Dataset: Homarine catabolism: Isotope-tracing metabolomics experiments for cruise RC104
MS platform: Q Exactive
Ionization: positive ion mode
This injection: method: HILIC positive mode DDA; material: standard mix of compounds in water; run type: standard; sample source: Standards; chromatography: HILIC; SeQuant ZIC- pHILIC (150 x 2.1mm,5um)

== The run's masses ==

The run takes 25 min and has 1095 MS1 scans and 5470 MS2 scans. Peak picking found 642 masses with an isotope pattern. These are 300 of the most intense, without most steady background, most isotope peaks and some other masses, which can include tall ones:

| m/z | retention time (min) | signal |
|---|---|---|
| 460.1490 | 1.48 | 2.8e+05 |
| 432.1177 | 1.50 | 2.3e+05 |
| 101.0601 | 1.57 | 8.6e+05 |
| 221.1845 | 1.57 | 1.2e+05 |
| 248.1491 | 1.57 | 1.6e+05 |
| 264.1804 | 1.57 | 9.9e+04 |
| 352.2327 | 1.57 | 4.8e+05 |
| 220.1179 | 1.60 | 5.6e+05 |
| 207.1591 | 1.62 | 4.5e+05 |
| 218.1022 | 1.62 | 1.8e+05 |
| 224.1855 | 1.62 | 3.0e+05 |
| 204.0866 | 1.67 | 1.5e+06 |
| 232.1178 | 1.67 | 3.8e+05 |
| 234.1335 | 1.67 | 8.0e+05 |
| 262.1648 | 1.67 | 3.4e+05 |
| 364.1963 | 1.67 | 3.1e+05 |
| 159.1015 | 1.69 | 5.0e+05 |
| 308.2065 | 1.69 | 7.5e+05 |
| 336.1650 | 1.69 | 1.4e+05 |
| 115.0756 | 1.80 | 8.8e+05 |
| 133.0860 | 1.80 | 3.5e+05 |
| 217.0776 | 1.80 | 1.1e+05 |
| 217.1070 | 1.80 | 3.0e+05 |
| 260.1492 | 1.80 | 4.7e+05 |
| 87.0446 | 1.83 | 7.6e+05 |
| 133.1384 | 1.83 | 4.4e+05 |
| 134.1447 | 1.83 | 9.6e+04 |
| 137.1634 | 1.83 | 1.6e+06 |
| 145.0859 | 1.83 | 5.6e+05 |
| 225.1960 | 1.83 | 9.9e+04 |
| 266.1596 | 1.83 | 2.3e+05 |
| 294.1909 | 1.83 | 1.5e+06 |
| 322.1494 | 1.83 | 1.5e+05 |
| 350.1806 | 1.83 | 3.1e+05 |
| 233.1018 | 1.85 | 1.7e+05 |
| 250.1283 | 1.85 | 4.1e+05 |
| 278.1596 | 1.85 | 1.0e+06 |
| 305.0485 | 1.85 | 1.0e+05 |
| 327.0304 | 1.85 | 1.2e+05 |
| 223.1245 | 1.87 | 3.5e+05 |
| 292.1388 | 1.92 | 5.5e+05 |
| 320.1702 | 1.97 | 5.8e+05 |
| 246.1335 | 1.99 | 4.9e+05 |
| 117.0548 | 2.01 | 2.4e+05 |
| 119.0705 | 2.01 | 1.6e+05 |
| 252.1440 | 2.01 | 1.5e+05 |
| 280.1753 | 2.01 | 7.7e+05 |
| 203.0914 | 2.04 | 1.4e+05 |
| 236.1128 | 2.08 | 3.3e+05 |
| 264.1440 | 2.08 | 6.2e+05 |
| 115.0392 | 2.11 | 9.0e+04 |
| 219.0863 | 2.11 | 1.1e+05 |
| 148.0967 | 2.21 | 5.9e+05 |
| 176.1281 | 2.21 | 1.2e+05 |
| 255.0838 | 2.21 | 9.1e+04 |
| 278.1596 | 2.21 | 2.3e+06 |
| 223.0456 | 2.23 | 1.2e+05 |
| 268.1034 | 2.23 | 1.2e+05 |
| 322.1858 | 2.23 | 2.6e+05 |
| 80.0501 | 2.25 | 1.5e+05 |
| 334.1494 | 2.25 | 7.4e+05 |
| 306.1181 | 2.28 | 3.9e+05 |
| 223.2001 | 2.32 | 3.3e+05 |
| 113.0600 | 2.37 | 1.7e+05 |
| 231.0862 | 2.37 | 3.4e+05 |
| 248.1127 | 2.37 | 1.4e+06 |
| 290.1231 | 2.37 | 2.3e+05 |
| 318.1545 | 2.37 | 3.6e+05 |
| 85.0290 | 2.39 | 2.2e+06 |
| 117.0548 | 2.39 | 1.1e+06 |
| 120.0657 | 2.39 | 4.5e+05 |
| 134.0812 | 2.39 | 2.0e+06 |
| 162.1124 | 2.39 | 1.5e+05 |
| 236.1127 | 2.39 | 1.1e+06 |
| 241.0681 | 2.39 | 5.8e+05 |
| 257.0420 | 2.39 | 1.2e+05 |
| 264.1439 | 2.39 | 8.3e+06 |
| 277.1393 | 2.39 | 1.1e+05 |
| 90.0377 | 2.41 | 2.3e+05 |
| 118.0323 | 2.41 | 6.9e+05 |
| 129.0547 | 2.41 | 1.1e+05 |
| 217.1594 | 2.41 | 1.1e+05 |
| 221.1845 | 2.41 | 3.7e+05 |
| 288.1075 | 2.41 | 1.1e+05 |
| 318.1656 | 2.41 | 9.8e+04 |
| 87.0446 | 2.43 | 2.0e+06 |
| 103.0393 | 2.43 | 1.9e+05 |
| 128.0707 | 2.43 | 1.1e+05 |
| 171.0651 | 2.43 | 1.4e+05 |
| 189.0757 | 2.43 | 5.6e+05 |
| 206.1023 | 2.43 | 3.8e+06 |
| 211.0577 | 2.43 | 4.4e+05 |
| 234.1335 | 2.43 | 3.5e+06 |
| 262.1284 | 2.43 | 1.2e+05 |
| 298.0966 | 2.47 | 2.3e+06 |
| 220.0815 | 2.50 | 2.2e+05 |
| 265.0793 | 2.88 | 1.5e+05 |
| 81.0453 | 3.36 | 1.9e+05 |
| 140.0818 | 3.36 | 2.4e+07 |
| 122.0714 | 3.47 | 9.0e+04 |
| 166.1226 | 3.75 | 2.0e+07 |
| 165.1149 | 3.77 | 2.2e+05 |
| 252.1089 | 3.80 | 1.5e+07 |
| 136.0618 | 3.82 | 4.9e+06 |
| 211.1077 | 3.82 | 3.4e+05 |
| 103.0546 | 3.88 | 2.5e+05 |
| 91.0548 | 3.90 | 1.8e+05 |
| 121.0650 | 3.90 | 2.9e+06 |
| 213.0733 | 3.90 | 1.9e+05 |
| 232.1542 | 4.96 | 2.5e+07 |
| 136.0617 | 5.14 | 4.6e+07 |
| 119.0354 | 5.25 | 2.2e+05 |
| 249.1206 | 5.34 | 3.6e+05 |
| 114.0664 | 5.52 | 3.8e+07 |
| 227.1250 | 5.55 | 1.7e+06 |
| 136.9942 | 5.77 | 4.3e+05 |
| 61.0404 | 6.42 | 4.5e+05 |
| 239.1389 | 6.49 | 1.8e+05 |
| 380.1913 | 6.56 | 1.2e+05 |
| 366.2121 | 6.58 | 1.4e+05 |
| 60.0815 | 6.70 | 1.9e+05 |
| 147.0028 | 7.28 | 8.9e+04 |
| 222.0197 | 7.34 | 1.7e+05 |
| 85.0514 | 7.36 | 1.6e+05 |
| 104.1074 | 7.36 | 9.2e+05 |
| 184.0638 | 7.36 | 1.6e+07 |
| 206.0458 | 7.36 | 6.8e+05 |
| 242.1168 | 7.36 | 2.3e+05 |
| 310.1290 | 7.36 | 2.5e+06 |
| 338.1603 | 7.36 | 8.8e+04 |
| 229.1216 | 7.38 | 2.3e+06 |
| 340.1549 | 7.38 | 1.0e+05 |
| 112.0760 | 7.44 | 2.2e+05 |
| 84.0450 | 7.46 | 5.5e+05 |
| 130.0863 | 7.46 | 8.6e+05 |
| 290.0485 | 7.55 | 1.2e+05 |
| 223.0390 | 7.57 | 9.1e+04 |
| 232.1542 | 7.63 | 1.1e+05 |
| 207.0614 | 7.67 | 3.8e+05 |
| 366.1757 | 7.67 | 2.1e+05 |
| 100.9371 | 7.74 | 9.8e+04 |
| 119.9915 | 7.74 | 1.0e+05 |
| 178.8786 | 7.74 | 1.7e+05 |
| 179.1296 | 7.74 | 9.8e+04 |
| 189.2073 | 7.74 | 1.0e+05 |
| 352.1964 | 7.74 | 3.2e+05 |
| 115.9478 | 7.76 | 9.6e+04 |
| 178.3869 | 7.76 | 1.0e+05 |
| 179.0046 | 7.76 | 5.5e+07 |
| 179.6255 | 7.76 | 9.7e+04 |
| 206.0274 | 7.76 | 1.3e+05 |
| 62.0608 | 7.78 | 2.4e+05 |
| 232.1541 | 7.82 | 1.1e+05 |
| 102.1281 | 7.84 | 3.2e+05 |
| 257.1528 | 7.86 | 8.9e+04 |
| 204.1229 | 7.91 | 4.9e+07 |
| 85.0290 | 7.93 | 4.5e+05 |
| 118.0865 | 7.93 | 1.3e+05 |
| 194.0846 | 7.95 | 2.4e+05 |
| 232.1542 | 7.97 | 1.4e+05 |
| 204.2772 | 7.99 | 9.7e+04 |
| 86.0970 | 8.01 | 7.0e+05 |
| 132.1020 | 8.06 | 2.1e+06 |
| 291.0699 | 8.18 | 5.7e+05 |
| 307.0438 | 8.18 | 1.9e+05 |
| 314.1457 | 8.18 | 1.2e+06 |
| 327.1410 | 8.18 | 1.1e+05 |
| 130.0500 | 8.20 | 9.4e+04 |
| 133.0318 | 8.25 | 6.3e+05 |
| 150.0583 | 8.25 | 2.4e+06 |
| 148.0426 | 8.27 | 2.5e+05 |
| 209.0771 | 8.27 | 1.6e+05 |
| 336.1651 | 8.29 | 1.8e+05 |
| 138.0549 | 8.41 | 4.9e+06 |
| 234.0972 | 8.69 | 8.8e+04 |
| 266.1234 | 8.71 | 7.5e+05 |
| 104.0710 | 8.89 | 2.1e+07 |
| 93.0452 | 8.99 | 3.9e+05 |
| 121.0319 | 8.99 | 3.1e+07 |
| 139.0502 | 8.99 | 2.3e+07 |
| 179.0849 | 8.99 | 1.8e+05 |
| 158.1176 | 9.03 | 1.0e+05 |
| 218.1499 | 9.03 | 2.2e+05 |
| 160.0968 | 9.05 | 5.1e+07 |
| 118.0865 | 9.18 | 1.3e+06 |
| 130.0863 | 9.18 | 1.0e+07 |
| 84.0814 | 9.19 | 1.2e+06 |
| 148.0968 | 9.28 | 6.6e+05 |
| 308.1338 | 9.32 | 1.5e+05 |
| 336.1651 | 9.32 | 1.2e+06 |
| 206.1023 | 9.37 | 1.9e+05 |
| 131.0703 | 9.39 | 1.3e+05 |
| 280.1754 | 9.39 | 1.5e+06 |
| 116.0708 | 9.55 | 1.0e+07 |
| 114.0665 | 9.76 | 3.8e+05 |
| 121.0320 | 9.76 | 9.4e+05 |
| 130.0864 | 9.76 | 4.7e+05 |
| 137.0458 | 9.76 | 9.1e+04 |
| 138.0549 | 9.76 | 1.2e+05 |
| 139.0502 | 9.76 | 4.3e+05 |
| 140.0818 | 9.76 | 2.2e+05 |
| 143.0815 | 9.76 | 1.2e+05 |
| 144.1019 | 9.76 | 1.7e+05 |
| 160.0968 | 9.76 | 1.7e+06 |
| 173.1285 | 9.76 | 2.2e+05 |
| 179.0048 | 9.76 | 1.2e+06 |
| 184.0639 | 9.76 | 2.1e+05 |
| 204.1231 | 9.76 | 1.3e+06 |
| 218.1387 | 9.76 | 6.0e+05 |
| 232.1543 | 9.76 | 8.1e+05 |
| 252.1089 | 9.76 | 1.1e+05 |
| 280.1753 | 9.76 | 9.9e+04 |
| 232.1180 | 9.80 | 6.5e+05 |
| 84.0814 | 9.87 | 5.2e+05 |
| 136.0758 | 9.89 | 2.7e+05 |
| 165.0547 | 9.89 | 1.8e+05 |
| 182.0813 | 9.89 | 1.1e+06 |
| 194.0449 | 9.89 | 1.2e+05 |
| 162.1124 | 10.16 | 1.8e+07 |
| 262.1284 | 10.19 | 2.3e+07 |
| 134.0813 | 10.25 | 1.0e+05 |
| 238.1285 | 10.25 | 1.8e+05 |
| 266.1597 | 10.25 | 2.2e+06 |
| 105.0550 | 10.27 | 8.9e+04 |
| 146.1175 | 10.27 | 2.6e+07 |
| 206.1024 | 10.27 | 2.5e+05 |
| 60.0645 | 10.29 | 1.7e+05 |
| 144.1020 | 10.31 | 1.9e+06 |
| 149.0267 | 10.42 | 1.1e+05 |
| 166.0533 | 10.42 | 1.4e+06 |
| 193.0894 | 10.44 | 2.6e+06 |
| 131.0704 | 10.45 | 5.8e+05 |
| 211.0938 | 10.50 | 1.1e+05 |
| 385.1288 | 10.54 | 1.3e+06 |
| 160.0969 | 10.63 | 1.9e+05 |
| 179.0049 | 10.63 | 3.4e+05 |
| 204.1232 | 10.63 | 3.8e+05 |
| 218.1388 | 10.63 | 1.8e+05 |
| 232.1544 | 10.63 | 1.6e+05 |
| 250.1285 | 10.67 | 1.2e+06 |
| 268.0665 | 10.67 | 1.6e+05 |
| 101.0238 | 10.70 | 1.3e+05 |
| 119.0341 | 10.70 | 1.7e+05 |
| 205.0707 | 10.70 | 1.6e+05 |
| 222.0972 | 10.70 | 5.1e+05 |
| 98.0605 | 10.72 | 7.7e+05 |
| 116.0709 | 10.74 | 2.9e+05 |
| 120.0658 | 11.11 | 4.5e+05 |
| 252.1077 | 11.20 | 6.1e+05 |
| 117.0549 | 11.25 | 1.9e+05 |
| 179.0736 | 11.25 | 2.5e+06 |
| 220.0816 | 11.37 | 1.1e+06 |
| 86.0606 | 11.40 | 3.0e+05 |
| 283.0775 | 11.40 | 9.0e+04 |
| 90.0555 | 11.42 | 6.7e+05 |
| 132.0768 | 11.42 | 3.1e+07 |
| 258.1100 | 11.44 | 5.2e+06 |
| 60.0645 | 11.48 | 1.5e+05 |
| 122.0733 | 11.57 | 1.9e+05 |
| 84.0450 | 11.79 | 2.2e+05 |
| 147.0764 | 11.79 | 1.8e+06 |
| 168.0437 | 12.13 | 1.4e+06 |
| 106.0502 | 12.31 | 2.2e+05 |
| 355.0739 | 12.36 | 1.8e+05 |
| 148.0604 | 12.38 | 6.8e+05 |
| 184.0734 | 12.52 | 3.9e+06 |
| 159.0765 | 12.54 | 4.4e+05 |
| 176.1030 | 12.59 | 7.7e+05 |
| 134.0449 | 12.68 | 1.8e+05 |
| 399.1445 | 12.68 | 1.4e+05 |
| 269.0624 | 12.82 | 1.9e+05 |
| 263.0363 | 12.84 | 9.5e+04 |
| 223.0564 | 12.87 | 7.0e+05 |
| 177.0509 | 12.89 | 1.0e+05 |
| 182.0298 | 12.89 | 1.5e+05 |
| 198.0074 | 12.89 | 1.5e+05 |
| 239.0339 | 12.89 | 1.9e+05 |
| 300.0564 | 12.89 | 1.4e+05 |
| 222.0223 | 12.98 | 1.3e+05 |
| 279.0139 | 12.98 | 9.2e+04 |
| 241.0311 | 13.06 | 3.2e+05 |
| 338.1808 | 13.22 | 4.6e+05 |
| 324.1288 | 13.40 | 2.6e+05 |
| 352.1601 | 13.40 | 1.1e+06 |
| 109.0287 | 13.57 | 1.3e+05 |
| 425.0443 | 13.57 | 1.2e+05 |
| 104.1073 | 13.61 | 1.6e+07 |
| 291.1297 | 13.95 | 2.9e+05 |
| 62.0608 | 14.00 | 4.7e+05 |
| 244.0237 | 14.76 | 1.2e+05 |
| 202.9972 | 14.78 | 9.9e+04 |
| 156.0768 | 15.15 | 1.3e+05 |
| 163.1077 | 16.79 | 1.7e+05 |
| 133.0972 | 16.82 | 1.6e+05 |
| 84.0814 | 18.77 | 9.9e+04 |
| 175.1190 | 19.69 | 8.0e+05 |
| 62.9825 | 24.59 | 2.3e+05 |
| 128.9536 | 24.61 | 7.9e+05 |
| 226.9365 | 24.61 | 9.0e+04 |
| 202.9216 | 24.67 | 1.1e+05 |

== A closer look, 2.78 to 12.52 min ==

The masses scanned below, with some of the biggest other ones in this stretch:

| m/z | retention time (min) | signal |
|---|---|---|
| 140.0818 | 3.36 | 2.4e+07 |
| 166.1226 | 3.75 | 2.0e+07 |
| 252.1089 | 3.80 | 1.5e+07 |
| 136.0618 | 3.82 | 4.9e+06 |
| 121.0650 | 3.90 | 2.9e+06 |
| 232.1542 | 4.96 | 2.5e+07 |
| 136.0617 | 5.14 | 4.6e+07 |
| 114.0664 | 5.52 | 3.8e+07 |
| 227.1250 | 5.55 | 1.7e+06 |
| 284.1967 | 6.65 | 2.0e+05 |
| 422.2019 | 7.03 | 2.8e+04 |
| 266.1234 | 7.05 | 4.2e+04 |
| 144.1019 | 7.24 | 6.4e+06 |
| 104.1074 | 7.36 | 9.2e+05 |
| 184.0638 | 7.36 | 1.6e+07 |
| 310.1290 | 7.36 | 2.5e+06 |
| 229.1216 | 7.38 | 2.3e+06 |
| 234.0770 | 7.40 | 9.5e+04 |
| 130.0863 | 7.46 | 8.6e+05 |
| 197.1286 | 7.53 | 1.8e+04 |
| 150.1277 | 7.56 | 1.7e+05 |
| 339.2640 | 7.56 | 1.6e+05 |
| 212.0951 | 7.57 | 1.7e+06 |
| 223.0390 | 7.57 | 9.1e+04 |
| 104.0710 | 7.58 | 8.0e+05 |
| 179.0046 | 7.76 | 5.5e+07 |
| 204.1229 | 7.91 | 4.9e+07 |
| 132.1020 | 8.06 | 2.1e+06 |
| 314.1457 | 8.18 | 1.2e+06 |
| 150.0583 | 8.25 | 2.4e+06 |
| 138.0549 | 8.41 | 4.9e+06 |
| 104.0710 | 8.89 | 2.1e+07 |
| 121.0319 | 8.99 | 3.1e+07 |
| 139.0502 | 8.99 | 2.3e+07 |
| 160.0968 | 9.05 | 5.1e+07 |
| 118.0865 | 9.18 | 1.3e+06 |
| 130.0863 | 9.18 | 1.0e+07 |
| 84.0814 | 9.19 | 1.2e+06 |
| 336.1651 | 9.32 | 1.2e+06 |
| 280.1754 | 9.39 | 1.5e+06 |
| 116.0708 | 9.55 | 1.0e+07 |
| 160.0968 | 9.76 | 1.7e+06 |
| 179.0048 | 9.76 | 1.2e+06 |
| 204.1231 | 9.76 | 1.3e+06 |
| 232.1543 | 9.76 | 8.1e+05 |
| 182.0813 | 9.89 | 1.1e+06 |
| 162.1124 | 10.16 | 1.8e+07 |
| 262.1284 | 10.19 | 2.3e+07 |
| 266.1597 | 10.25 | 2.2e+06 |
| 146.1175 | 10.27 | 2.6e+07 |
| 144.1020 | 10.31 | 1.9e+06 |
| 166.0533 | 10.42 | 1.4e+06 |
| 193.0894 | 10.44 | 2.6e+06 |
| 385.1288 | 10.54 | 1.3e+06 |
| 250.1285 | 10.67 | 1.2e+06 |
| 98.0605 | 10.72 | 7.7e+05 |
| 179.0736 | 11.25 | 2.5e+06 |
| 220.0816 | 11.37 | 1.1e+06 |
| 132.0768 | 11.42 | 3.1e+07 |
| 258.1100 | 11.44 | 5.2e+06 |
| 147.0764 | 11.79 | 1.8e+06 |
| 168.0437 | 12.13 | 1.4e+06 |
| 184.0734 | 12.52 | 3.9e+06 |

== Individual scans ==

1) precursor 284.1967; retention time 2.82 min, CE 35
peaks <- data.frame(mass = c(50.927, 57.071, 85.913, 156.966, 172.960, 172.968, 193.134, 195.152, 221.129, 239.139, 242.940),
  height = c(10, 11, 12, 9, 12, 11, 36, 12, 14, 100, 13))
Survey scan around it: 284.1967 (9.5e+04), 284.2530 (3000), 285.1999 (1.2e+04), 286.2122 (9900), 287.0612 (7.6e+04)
Best ion formula, uncertain: C14H26N3O3+. This ion alone may not settle the call.
Assigned peaks:
- m/z 57.071 C4H9+
- m/z 193.134 C11H17N2O+ loss of C3H9NO2
- m/z 221.129 C12H17N2O2+
- m/z 239.139 C12H19N2O3+ loss of C2H7N

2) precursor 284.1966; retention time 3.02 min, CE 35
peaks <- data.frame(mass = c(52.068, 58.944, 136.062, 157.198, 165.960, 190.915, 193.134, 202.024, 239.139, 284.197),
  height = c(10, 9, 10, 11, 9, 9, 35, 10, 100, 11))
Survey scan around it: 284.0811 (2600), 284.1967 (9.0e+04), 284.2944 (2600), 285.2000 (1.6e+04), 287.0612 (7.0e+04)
Best ion formula, uncertain: C14H26N3O3+. A better scan would help confirm this.
Assigned peaks:
- m/z 193.134 C11H17N2O+ loss of C3H9NO2
- m/z 239.139 C12H19N2O3+ loss of C2H7N
- m/z 284.197 precursor

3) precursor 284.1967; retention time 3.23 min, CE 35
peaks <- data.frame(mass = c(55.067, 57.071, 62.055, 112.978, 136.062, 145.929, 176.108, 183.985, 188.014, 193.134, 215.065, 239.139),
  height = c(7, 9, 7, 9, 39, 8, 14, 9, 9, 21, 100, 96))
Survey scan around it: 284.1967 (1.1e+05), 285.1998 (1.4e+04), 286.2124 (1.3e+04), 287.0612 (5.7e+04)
Best ion formula, uncertain: C14H26N3O3+. A better scan would help confirm this.

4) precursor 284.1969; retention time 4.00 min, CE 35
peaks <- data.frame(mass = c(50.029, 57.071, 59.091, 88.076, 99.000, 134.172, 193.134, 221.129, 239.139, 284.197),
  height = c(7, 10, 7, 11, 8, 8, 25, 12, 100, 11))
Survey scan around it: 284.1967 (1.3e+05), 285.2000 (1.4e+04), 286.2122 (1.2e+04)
Best ion formula, uncertain: C14H26N3O3+.
Assigned peaks:
- m/z 57.071 C4H9+
- m/z 88.076 C4H10NO+
- m/z 193.134 C11H17N2O+ loss of C3H9NO2
- m/z 221.129 C12H17N2O2+
- m/z 239.139 C12H19N2O3+ loss of C2H7N
- m/z 284.197 precursor

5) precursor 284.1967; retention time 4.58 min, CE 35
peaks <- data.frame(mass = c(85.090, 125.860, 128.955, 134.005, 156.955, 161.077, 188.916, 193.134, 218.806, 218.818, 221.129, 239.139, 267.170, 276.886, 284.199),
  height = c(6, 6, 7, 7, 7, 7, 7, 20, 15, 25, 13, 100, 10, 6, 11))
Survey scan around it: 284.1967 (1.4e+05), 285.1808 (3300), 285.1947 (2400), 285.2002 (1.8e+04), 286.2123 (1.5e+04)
Best ion formula, uncertain: C14H26N3O3+. A better scan would help confirm this.
Assigned peaks:
- m/z 193.134 C11H17N2O+ loss of C3H9NO2
- m/z 221.129 C12H17N2O2+
- m/z 239.139 C12H19N2O3+ loss of C2H7N
- m/z 267.170 C14H23N2O3+ loss of NH3
- m/z 284.199 precursor

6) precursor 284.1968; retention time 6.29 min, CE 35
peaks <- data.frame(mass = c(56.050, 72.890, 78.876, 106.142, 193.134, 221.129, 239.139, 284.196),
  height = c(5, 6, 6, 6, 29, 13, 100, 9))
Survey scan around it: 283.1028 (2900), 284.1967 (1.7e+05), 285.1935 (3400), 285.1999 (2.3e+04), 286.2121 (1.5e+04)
Best ion formula, uncertain: C14H26N3O3+.
Assigned peaks:
- m/z 56.050 C3H6N+
- m/z 193.134 C11H17N2O+ loss of C3H9NO2
- m/z 221.129 C12H17N2O2+
- m/z 239.139 C12H19N2O3+ loss of C2H7N
- m/z 284.196 precursor

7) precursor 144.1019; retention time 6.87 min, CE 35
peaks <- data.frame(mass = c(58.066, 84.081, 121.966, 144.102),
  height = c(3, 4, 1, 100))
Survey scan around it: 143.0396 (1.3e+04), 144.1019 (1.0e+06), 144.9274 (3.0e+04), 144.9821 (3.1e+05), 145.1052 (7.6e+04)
Composition C7H14NO2+; not identified further.
Assigned peaks:
- m/z 58.066 C3H8N+ loss of C4H6O2
- m/z 84.081 C5H10N+ loss of C2H4O2
- m/z 144.102 precursor

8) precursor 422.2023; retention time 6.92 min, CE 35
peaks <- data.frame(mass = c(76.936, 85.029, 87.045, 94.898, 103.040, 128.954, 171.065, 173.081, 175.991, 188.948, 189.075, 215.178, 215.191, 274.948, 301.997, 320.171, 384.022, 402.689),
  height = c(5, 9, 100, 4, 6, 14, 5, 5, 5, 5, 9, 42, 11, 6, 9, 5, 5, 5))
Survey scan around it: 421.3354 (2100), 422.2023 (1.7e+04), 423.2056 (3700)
Small ions: 103.040 C4H7O3+, 87.045 C4H7O2+, 85.029 C4H5O2+. Formula: undetermined. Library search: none.

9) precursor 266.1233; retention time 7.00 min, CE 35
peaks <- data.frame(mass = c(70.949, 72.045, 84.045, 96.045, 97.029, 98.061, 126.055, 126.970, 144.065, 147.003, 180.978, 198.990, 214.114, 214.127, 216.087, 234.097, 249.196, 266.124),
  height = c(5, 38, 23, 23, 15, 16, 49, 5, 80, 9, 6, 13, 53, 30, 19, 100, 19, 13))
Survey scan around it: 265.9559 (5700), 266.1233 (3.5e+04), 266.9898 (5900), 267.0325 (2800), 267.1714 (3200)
Likely formula C10H19NO7 ([M+H]+, ion C10H20NO7+). Class: Organooxygen compounds.
Assigned peaks:
- m/z 72.045 C3H6NO+
- m/z 84.045 C4H6NO+
- m/z 96.045 C5H6NO+
- m/z 97.029 C5H5O2+
- m/z 98.061 C5H8NO+
- m/z 126.055 C6H8NO2+
- m/z 144.065 C6H10NO3+
- m/z 216.087 C9H14NO5+
- m/z 234.097 C9H16NO6+ loss of CH4O
- m/z 266.124 precursor
Ranked candidates for C10H19NO7 [M+H]+:
- COC1OC(CO)C(O)C(OC(C)C(=O)O)C1N (in silico) 17%
- none of these 83%

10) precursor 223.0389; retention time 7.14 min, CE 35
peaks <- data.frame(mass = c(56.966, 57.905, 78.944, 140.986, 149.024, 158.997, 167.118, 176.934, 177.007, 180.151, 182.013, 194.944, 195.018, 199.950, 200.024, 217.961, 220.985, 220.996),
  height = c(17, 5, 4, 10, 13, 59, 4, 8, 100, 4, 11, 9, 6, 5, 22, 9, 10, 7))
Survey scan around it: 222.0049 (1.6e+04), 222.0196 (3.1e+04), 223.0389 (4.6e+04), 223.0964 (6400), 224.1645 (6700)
Likely metal adduct ion.

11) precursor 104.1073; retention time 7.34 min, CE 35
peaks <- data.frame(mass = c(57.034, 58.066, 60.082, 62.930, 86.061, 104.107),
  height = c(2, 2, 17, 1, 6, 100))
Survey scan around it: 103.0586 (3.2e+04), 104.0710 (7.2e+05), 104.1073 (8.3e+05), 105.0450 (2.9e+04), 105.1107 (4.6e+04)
[M]+ of C5H14NO; probably Choline, C[N+](C)(C)CCO or a near isomer. Class: Organonitrogen compounds.
Assigned peaks:
- m/z 57.034 C3H5O+
- m/z 58.066 C3H8N+ loss of C2H6O
- m/z 60.082 C3H10N+ loss of C2H4O
- m/z 104.107 precursor
Ranked candidates for C5H14NO [M]+:
- Choline, C[N+](C)(C)CCO 44%
- none of these 56%

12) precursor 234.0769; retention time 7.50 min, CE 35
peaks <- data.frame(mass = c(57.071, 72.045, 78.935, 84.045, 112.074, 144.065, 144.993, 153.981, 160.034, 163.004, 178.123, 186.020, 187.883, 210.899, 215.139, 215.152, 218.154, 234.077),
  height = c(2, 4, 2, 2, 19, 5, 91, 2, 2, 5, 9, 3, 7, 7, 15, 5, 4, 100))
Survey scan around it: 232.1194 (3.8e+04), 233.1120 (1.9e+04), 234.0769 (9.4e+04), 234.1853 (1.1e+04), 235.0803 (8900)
[M+Na]+ of C7H17NO4S; best candidate, uncertain: C[N+](C)(CCO)CCCS(=O)(=O)[O-]. Class: Organic sulfonic acids and derivatives.
Assigned peaks:
- m/z 72.045 C3H6NO+
- m/z 112.074 C4H11NNaO+
- m/z 144.065 C6H10NO3+
- m/z 144.993 C3H6NaO3S+ loss of C4H11NO
- m/z 163.004 C3H8NaO4S+ loss of C4H9N
- m/z 234.077 precursor
Ranked candidates for C7H17NO4S [M+Na]+:
- C[N+](C)(CCO)CCCS(=O)(=O)[O-] 53%
- none of these 47%

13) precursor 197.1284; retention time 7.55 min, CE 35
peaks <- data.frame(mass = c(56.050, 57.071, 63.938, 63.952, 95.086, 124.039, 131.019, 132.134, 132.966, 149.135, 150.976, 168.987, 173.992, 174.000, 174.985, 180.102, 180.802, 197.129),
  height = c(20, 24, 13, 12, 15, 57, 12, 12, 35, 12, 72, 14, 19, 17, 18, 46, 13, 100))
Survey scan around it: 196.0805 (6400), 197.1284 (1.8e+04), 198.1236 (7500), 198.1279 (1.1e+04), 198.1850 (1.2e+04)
Best ion formula, uncertain: C10H17N2O2+.

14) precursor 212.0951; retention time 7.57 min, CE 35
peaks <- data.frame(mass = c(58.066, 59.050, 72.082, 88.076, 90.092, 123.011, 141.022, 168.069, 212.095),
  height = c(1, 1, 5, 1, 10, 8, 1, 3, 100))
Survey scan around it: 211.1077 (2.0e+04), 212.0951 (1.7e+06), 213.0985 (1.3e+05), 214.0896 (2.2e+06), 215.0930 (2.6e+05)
Composition C7H18NO4S+; not identified further. Class: Organic sulfonic acids and derivatives.
Assigned peaks:
- m/z 58.066 C3H8N+
- m/z 59.050 C3H7O+
- m/z 72.082 C4H10N+
- m/z 88.076 C4H10NO+
- m/z 90.092 C4H12NO+
- m/z 123.011 C3H7O3S+ loss of C4H11NO
- m/z 141.022 C3H9O4S+ loss of C4H9N
- m/z 168.069 C5H14NO3S+ loss of C2H4O
- m/z 212.095 precursor

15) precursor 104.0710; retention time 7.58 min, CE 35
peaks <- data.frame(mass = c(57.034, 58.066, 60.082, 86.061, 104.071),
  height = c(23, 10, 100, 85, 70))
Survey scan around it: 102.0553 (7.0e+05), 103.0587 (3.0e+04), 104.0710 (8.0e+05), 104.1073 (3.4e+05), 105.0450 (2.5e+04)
Likely 3-aminoisobutanoic acid, CC(CN)C(=O)O (C4H9NO2, [M+H]+).
Assigned peaks:
- m/z 57.034 C3H5O+ loss of CH5NO
- m/z 58.066 C3H8N+ loss of CH2O2
- m/z 60.082 C3H10N+ loss of CO2
- m/z 86.061 C4H8NO+ loss of H2O
- m/z 104.071 precursor
Ranked candidates for C4H9NO2 [M+H]+:
- 3-aminoisobutanoic acid, CC(CN)C(=O)O 73%
- none of these 27%

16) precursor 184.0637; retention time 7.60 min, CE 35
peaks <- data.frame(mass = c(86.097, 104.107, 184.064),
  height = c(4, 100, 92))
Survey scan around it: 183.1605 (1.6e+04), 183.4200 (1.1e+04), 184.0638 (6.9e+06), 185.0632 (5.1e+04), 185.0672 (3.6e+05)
Likely choline sulfate, C[N+](C)(C)CCOS(=O)(=O)[O-] (C5H13NO4S, [M+H]+). Class: Organic sulfuric acids and derivatives.
Assigned peaks:
- m/z 104.107 C5H14NO+ choline
- m/z 184.064 precursor
Ranked candidates for C5H13NO4S [M+H]+:
- choline sulfate, C[N+](C)(C)CCOS(=O)(=O)[O-] 82%
- none of these 18%

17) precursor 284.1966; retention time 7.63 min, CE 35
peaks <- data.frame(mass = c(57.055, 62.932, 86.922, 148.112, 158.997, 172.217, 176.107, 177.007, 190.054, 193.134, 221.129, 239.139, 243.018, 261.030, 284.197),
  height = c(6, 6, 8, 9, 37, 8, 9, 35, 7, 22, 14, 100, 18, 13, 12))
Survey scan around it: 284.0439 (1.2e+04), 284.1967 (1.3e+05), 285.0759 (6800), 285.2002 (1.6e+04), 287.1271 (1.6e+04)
Losses from the precursor: C2H7N to 239.139, C3H9NO2 to 193.134. Small ions: 148.112 C10H14N+. Formula: undetermined. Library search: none.

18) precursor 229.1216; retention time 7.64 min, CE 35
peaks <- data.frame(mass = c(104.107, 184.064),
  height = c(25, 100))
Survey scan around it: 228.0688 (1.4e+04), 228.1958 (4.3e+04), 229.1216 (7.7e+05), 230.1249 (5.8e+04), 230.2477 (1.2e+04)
Composition C7H21N2O4S+; not identified further. This ion alone may not settle the call.
Assigned peaks:
- m/z 104.107 C5H14NO+
- m/z 184.064 C5H14NO4S+ loss of C2H7N

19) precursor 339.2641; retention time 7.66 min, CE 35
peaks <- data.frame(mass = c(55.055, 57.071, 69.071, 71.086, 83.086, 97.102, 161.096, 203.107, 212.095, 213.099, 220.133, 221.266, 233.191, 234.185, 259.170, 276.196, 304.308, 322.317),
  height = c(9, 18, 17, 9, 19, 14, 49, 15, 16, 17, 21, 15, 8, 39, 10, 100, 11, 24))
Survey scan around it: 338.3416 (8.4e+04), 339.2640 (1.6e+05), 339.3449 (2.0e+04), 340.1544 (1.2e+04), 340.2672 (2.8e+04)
Small ions: 161.096 C11H13O+, 97.102 C7H13+, 83.086 C6H11+. Formula: undetermined. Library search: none.

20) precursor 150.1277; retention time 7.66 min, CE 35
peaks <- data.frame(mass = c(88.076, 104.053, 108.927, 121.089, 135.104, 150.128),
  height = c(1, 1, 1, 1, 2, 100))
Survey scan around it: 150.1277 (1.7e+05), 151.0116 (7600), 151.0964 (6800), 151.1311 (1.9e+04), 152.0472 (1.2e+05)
Composition C10H16N+; not identified further.
Assigned peaks:
- m/z 121.089 C8H11N+•
- m/z 135.104 C9H13N+•
- m/z 150.128 precursor

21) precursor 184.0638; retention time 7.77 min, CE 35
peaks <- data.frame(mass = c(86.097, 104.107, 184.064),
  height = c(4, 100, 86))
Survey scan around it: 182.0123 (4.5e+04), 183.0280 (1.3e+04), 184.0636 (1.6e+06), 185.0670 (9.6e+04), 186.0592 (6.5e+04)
Likely choline sulfate, C[N+](C)(C)CCOS(=O)(=O)[O-] (C5H13NO4S, [M+H]+). Class: Organic sulfuric acids and derivatives.
Assigned peaks:
- m/z 104.107 C5H14NO+ choline
- m/z 184.064 precursor
Ranked candidates for C5H13NO4S [M+H]+:
- choline sulfate, C[N+](C)(C)CCOS(=O)(=O)[O-] 82%
- none of these 18%

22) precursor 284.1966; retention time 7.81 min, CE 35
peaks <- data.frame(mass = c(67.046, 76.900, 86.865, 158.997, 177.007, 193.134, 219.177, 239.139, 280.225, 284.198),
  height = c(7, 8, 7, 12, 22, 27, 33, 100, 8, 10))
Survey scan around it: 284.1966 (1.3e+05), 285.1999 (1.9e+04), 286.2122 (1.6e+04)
Best ion formula, uncertain: C14H26N3O3+. A better scan would help confirm this.
Assigned peaks:
- m/z 193.134 C11H17N2O+ loss of C3H9NO2
- m/z 239.139 C12H19N2O3+ loss of C2H7N
- m/z 284.198 precursor

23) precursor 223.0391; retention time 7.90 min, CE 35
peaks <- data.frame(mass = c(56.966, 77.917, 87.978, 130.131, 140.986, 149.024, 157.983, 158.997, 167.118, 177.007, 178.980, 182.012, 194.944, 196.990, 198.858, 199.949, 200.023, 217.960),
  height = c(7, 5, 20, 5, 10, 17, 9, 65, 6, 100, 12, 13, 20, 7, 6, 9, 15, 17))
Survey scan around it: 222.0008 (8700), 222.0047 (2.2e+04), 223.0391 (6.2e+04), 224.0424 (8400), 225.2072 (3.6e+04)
Likely metal adduct ion.

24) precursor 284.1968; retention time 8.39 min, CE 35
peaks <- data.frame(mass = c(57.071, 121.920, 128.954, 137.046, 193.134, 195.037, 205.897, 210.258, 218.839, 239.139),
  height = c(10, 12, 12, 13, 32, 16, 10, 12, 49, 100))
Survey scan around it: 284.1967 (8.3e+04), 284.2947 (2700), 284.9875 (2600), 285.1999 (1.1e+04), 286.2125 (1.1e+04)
Best ion formula, uncertain: C14H26N3O3+. A better scan would help confirm this.
Assigned peaks:
- m/z 57.071 C4H9+
- m/z 193.134 C11H17N2O+ loss of C3H9NO2
- m/z 239.139 C12H19N2O3+ loss of C2H7N

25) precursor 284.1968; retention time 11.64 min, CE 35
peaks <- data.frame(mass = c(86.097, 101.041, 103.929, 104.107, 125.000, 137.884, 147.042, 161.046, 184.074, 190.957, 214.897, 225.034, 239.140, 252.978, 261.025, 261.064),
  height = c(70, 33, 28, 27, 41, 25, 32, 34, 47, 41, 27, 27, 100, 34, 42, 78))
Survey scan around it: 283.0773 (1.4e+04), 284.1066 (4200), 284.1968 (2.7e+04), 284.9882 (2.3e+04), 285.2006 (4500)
Losses from the precursor: C2H7N to 239.140. Small ions: 104.107 C5H14NO+, 86.097 C5H12N+. Often a marker: 104.107 (choline); isomers are possible. Formula: undetermined. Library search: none.

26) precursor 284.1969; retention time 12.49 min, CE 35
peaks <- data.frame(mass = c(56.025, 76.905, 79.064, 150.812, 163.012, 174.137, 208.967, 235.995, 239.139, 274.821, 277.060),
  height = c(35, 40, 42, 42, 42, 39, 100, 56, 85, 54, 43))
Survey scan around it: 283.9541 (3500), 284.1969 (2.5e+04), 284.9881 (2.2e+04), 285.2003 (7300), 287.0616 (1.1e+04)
Likely inorganic or metal-containing ion. A better scan would help confirm this.

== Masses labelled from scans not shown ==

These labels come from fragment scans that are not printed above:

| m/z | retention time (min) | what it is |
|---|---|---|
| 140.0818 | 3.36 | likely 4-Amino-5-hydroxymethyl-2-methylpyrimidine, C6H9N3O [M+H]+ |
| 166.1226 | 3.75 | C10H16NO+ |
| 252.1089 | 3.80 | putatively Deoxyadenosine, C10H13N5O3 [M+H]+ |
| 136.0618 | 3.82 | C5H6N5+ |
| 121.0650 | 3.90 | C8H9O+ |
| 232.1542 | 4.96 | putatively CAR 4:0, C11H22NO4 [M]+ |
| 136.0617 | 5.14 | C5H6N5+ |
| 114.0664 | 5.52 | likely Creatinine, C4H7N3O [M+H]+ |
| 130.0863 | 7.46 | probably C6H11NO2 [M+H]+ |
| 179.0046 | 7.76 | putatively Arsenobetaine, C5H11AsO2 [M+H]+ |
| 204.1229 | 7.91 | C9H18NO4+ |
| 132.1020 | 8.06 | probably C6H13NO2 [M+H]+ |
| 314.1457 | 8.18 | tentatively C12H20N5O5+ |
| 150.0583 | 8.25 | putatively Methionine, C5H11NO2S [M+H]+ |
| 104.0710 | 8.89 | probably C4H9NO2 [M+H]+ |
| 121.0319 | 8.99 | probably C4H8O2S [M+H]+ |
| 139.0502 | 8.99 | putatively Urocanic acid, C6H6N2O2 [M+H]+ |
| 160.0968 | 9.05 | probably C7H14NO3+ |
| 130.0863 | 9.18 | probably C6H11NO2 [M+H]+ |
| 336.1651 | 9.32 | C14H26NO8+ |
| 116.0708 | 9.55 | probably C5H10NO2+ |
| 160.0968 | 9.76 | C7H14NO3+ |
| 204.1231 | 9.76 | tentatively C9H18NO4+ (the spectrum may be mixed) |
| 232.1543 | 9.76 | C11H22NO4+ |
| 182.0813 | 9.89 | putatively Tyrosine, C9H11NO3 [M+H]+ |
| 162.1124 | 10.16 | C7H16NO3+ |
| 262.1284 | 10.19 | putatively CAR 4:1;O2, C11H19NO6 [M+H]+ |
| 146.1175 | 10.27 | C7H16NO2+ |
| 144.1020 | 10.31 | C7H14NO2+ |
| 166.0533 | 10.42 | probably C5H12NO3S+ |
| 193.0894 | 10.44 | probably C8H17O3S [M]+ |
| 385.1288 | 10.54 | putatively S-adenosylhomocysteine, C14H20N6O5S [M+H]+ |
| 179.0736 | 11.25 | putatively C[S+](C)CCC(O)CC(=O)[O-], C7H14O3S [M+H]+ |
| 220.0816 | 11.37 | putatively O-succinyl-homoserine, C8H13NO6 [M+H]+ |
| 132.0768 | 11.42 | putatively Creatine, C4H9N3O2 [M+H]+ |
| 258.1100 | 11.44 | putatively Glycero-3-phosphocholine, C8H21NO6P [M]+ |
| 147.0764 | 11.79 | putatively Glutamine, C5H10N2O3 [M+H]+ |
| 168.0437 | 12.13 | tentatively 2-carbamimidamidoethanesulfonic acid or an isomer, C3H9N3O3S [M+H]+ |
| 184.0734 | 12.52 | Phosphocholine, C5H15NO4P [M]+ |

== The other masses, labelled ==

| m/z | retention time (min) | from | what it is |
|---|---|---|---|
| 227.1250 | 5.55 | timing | probably [2M+H]+ of the molecule that gives 114.0664 (likely Creatinine) |
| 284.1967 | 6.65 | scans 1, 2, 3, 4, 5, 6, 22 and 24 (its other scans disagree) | tentatively C14H26N3O3+ |
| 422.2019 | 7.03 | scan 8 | not assigned |
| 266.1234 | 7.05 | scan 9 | probably C10H19NO7 [M+H]+ |
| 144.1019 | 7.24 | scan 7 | C7H14NO2+ |
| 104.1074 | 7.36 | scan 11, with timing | likely Choline or an isomer, C5H14NO [M]+, though it may just be an in-source fragment of the molecule that gives 184.0638 (likely choline sulfate) |
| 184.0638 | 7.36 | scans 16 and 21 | likely choline sulfate, C5H13NO4S [M+H]+ |
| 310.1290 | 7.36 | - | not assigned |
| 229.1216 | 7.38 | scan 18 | probably C7H21N2O4S+ |
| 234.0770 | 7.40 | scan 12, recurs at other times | tentatively C[N+](C)(CCO)CCCS(=O)(=O)[O-], C7H17NO4S [M+Na]+, usually a lab contaminant (perhaps background, or a peak's tail) |
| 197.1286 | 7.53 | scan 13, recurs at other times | tentatively C10H17N2O2+ (perhaps background, or a peak's tail) |
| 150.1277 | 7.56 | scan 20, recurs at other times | C10H16N+ (perhaps background, or a peak's tail) |
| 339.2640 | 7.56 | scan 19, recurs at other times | not assigned (perhaps background, or a peak's tail) |
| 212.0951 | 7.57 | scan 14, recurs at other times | C7H18NO4S+ (perhaps background, or a peak's tail) |
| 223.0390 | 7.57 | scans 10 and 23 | probably a metal adduct ion |
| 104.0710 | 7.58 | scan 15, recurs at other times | likely 3-aminoisobutanoic acid, C4H9NO2 [M+H]+ (perhaps background, or a peak's tail) |
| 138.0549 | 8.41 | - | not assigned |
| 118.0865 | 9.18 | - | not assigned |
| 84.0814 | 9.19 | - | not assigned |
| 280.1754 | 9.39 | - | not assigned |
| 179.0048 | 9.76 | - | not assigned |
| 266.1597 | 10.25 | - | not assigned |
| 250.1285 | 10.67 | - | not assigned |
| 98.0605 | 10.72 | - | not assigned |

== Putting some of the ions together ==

- At 5.52 min, 2 masses probably come from one molecule, likely Creatinine (C4H7N3O): 114.0664 [M+H]+ and 227.1250 [2M+H]+.